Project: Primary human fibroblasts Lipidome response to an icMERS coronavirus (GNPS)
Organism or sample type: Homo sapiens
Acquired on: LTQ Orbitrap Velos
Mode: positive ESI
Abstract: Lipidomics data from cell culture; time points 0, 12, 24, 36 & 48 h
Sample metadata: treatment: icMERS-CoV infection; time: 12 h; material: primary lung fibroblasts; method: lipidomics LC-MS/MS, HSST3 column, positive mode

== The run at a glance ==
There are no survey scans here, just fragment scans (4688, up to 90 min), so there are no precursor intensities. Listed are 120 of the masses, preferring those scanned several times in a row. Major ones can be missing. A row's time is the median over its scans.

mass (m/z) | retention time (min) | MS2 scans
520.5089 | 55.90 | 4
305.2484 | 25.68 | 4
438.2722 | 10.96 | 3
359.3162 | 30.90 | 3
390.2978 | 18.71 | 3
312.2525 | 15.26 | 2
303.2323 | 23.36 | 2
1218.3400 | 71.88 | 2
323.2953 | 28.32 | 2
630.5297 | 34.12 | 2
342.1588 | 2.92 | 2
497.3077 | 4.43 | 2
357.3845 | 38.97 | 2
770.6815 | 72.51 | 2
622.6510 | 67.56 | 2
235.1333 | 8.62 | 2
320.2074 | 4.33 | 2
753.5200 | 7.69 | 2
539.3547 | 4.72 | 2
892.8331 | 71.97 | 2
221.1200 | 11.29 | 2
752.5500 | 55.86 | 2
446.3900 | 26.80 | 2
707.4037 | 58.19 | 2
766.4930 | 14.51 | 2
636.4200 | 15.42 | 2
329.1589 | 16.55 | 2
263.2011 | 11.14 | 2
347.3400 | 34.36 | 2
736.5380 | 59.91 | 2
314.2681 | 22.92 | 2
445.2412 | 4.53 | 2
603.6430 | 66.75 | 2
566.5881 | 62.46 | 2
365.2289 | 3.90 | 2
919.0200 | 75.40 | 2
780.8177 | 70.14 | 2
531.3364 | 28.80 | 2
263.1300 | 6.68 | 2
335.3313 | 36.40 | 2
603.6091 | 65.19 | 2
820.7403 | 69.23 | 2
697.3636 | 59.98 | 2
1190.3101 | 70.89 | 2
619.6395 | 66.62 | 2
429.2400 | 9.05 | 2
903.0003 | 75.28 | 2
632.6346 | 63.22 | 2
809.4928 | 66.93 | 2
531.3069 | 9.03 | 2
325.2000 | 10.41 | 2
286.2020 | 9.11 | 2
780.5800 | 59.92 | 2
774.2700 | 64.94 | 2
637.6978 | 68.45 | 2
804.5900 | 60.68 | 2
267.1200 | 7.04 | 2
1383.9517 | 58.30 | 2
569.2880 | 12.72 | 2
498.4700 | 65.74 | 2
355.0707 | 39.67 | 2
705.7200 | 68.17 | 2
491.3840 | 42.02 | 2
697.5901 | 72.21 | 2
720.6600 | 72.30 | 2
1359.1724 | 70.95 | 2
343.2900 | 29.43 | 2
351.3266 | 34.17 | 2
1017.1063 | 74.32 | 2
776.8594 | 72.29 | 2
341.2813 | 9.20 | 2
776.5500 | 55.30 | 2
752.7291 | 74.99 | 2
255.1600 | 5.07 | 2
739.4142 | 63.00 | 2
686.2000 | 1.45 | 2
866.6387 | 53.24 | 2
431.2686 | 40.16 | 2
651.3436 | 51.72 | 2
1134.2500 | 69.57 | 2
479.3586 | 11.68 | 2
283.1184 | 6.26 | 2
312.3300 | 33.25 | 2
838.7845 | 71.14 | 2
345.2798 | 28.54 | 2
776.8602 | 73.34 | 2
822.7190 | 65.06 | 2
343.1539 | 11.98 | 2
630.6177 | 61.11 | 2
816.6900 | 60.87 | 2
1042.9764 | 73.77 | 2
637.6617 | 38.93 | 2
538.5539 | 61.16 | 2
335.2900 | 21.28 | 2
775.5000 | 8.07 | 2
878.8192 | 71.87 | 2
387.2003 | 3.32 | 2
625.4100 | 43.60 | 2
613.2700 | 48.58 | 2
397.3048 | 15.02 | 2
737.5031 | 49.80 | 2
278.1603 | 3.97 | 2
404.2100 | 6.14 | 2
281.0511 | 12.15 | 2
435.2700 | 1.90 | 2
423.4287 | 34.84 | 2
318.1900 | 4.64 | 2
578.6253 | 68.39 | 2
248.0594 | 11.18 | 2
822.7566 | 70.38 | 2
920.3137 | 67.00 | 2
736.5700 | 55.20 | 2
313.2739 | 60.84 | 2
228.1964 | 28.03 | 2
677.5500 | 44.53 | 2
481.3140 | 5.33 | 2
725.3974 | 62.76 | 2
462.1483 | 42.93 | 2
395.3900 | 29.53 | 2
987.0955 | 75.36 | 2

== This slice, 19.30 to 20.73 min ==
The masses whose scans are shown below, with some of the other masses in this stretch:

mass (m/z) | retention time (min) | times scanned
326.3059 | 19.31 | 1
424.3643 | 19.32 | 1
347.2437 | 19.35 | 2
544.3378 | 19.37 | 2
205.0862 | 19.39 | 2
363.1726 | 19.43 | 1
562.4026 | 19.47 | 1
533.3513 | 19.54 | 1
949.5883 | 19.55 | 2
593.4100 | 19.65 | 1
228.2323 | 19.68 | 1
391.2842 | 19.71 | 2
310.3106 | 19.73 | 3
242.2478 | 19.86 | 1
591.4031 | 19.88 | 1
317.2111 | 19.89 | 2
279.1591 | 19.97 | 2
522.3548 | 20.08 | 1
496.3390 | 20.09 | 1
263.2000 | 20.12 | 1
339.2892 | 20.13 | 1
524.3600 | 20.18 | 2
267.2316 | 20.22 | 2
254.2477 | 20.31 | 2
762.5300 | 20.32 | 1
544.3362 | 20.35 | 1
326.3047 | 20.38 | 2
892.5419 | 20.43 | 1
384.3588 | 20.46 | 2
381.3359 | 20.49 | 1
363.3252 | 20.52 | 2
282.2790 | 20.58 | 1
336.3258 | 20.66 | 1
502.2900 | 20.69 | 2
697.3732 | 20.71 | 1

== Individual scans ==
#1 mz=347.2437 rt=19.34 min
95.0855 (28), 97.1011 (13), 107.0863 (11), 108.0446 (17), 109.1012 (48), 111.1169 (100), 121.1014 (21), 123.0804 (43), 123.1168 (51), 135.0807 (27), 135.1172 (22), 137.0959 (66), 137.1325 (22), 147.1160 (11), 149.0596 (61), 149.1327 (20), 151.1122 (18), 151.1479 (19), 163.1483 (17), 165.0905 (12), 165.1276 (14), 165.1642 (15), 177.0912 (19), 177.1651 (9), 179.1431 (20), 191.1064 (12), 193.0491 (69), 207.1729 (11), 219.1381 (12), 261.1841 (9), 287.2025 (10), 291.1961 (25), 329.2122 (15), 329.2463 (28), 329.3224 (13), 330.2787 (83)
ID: Fragments with one fitting formula: 165.1642 C12H21+, 135.1172 C10H15+, 121.1014 C9H13+, 111.1169 C8H15+, 107.0863 C8H11+, 97.1011 C7H13+.

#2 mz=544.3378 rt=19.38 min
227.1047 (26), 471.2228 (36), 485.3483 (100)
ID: Composition C26H52NNaO7P+; not identified further. A better scan would help confirm this.

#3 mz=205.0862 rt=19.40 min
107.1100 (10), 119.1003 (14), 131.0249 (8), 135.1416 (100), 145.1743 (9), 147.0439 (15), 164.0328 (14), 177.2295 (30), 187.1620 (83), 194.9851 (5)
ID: Composition C12H13O3+; not identified further. A better scan would help confirm this. Some main peaks are unassigned, so the spectrum may be mixed.

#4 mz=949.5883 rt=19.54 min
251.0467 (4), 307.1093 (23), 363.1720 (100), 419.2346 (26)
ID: Tentative composition C56H87O8P2+.

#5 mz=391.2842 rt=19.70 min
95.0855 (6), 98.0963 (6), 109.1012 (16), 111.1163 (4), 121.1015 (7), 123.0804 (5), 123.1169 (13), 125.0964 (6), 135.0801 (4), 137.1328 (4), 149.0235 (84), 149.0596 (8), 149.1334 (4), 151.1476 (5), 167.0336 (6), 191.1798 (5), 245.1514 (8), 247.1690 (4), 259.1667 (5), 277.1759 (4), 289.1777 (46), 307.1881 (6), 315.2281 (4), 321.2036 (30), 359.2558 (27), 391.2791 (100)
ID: Candidate ion formulas, none certain: C24H39O4+, score 0.77. Under C24H39O4+: fragments: 359.2558 C23H35O3+, 321.2036 C19H29O4+, 307.1881 C18H27O4+, 289.1777 C18H25O3+, 247.1690 C16H23O2+, 191.1798 C14H23+, 167.0336 C8H7O4+, 151.1476 C11H19+, 149.1334 C11H17+, 149.0596 C9H9O2+, 149.0235 C8H5O3+, 137.1328 C10H17+, 135.0801 C9H11O+, 125.0964 C8H13O+, 123.1169 C9H15+, 123.0804 C8H11O+, 121.1015 C9H13+, 111.1163 C8H15+, 109.1012 C8H13+, 95.0855 C7H11+.

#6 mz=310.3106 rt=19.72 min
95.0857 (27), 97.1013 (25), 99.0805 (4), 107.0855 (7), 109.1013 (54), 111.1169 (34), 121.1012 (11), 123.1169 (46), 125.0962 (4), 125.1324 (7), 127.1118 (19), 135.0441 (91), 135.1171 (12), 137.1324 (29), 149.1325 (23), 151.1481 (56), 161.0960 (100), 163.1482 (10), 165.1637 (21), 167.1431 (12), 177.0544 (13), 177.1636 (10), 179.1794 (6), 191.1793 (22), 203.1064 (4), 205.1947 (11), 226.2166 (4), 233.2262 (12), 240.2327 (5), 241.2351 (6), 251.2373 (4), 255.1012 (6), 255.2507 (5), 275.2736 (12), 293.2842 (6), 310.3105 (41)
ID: Tentative composition C20H40NO+.
Fragment ions: m/z 95.0857 C7H11+ | m/z 97.1013 C7H13+ | m/z 99.0805 C6H11O+ | m/z 107.0855 C8H11+ | m/z 109.1013 C8H13+ | m/z 111.1169 C8H15+ | m/z 121.1012 C9H13+ | m/z 123.1169 C9H15+ | m/z 125.0962 C8H13O+ | m/z 125.1324 C9H17+ | m/z 127.1118 C8H15O+ | m/z 135.1171 C10H15+ | m/z 137.1324 C10H17+ | m/z 149.1325 C11H17+ | m/z 151.1481 C11H19+ | m/z 163.1482 C12H19+ | m/z 165.1637 C12H21+ | m/z 167.1431 C11H19O+ | m/z 179.1794 C13H23+ | m/z 226.2166 C14H28NO+ loss of C6H12 | m/z 233.2262 C17H29+ | m/z 240.2327 C15H30NO+ loss of C5H10 | m/z 251.2373 C17H31O+ loss of C3H9N | m/z 275.2736 C20H35+ loss of H2O + NH3 | m/z 293.2842 C20H37O+ loss of NH3 | m/z 310.3105 C20H40NO+ (precursor)

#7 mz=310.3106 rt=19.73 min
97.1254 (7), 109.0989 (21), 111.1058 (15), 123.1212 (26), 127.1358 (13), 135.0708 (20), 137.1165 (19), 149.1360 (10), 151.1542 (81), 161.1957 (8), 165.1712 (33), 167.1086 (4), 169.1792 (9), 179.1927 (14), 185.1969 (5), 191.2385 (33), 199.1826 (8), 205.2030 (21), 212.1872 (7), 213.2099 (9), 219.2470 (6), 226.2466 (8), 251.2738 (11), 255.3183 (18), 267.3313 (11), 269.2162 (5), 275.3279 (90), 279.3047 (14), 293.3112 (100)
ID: Tentative composition C20H40NO+. Some main peaks are unassigned, so the spectrum may be mixed.

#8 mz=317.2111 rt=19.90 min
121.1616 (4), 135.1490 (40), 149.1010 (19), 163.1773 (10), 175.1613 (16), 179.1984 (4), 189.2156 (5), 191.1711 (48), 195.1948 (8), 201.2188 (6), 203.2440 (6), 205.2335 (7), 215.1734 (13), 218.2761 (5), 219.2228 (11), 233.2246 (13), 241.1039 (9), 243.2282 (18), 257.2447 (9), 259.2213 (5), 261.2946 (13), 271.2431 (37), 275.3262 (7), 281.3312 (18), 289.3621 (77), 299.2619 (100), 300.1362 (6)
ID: Composition C20H29O3+; not identified further. A better scan would help confirm this. Some main peaks are unassigned, so the spectrum may be mixed.

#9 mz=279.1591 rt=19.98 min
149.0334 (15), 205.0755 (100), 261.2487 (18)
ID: Composition C16H23O4+; not identified further. A better scan would help confirm this. Some main peaks are unassigned, so the spectrum may be mixed.

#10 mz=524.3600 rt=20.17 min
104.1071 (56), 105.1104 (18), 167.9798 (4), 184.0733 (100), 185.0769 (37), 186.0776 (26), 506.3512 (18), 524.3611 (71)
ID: Mass differences fit H2O to 506.3512. Fragments with one fitting formula: 104.1071 C5H14NO+.

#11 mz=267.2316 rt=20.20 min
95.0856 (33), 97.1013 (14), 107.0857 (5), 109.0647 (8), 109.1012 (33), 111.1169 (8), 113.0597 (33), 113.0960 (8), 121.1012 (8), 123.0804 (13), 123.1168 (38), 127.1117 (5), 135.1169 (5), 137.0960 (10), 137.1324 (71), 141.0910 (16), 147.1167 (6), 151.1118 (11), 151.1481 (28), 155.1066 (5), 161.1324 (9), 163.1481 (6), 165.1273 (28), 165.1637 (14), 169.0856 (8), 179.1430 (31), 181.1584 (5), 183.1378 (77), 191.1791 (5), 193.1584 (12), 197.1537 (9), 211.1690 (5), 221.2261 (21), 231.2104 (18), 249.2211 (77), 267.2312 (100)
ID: Likely formula C17H30O2 ([M+H]+, ion C17H31O2+).
Ranked candidates for C17H30O2 [M+H]+: 4-dodecyl-2-methyl-2H-furan-5-one, CCCCCCCCCCCCC1=CC(C)OC1=O (15%) | Capensifuranone, CCCC(C)CC(C)CC(C)C1OC(=O)C(C)=C1C (7%) | 2-heptyl-4-hexyl-2H-furan-5-one, CCCCCCCC1C=C(CCCCCC)C(=O)O1 (6%) | other (72%)
Fragment ions: m/z 95.0856 C7H11+ | m/z 97.1013 C7H13+ | m/z 107.0857 C8H11+ | m/z 109.0647 C7H9O+ | m/z 109.1012 C8H13+ | m/z 111.1169 C8H15+ | m/z 113.0597 C6H9O2+ | m/z 113.0960 C7H13O+ | m/z 121.1012 C9H13+ | m/z 123.0804 C8H11O+ | m/z 123.1168 C9H15+ | m/z 127.1117 C8H15O+ | m/z 135.1169 C10H15+ | m/z 137.0960 C9H13O+ | m/z 137.1324 C10H17+ | m/z 141.0910 C8H13O2+ | m/z 151.1118 C10H15O+ | m/z 151.1481 C11H19+ | m/z 155.1066 C9H15O2+ | m/z 163.1481 C12H19+ | m/z 165.1273 C11H17O+ | m/z 165.1637 C12H21+ | m/z 179.1430 C12H19O+ loss of C5H12O | m/z 181.1584 C12H21O+ loss of C5H10O | m/z 183.1378 C11H19O2+ loss of C6H12 | m/z 191.1791 C14H23+ loss of C3H8O2 | m/z 193.1584 C13H21O+ loss of C4H10O | m/z 197.1537 C12H21O2+ loss of C5H10 | m/z 211.1690 C13H23O2+ loss of C4H8 | m/z 221.2261 C16H29+ loss of CH2O2 | m/z 231.2104 C17H27+ loss of 2 H2O | m/z 249.2211 C17H29O+ loss of H2O | m/z 267.2312 C17H31O2+ (precursor)

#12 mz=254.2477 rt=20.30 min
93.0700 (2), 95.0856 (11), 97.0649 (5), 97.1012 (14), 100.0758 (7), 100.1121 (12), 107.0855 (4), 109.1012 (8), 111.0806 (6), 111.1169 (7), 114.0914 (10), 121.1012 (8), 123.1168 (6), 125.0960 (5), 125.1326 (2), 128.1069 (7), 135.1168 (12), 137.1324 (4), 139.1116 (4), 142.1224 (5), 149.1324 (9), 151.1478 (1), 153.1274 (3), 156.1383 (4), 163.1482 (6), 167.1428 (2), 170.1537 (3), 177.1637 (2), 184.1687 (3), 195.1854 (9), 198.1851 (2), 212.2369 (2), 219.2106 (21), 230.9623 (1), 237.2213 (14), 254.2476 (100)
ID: Tentatively the lipid FA 16:1 amide (C16H31NO, [M+H]+).
Fragment ions: m/z 93.0700 C7H9+ | m/z 95.0856 C7H11+ | m/z 97.0649 C6H9O+ | m/z 97.1012 C7H13+ | m/z 100.0758 C5H10NO+ | m/z 100.1121 C6H14N+ | m/z 107.0855 C8H11+ | m/z 109.1012 C8H13+ | m/z 111.0806 C7H11O+ | m/z 111.1169 C8H15+ | m/z 114.0914 C6H12NO+ | m/z 121.1012 C9H13+ | m/z 123.1168 C9H15+ | m/z 125.0960 C8H13O+ | m/z 125.1326 C9H17+ | m/z 128.1069 C7H14NO+ | m/z 135.1168 C10H15+ | m/z 137.1324 C10H17+ | m/z 139.1116 C9H15O+ | m/z 142.1224 C8H16NO+ | m/z 151.1478 C11H19+ | m/z 153.1274 C10H17O+ | m/z 156.1383 C9H18NO+ loss of C7H14 | m/z 167.1428 C11H19O+ loss of C5H13N | m/z 170.1537 C10H20NO+ loss of C6H12 | m/z 177.1637 C13H21+ | m/z 184.1687 C11H22NO+ loss of C5H10 | m/z 198.1851 C12H24NO+ loss of C4H8 | m/z 212.2369 C14H30N+ loss of C2H2O | m/z 219.2106 C16H27+ loss of H2O + NH3 | m/z 237.2213 C16H29O+ loss of NH3 | m/z 254.2476 C16H32NO+ (precursor)

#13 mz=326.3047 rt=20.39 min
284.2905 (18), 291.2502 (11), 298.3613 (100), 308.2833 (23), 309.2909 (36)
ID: Tentative composition C20H40NO2+. Some main peaks are unassigned, so the spectrum may be mixed.

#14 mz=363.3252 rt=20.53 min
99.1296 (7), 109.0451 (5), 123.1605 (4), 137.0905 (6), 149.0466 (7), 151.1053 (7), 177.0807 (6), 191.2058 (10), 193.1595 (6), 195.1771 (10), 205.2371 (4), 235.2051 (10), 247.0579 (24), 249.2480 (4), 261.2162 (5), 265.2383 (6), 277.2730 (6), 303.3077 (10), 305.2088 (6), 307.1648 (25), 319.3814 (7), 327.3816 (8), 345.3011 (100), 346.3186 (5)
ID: Tentative composition C24H43O2+. A better scan would help confirm this. Some main peaks are unassigned, so the spectrum may be mixed.

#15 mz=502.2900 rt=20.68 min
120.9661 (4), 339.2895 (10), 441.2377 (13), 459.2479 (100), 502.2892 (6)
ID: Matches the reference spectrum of LPE 18:1: C23H46NO7P, ion [M+Na]+.
Fragment ions: m/z 441.2377 C21H39NaO6P+ loss of C2H7NO | m/z 459.2479 C21H41NaO7P+ loss of C2H5N | m/z 502.2892 C23H46NNaO7P+ (precursor)

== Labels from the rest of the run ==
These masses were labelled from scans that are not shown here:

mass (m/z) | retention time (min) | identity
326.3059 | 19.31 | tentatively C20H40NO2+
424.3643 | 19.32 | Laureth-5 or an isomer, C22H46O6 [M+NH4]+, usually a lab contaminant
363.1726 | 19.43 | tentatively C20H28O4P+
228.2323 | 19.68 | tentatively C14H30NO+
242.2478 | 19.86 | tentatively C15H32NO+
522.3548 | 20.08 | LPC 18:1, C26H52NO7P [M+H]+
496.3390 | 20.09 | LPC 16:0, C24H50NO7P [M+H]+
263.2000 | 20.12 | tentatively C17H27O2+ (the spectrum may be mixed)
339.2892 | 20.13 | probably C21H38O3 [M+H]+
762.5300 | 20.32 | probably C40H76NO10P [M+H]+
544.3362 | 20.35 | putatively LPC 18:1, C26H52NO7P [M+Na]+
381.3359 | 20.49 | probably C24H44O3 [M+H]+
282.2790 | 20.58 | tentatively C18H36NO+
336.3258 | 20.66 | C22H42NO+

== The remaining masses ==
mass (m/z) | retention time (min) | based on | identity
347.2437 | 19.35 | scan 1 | unassigned
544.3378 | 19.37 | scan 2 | probably C26H52NNaO7P+
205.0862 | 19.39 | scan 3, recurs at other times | probably C12H13O3+ (the spectrum may be mixed) (perhaps background, or a peak's tail)
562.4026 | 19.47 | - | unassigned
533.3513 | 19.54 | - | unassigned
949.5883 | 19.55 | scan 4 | tentatively C56H87O8P2+
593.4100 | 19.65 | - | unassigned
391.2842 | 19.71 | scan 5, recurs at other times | unassigned (perhaps background, or a peak's tail)
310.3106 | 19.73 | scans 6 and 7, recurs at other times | tentatively C20H40NO+ (perhaps background, or a peak's tail)
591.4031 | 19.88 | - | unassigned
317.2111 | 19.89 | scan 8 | probably C20H29O3+ (the spectrum may be mixed)
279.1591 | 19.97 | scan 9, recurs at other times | probably C16H23O4+ (the spectrum may be mixed) (perhaps background, or a peak's tail)
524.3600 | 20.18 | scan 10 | unassigned
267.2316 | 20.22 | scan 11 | probably C17H30O2 [M+H]+
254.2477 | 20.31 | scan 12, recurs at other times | tentatively FA 16:1 amide, C16H31NO [M+H]+ (perhaps background, or a peak's tail)
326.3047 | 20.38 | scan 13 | tentatively C20H40NO2+ (the spectrum may be mixed)
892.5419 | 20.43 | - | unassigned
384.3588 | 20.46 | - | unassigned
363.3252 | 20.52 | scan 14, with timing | probably [M+H-H2O]+ of the molecule that gives 381.3359 (C24H44O3)
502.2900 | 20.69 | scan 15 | putatively LPE 18:1, C23H46NO7P [M+Na]+
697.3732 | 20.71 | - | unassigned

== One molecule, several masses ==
- At 20.49 min, 2 masses probably come from one molecule, C24H44O3: 381.3359 [M+H]+ and 363.3252 [M+H-H2O]+.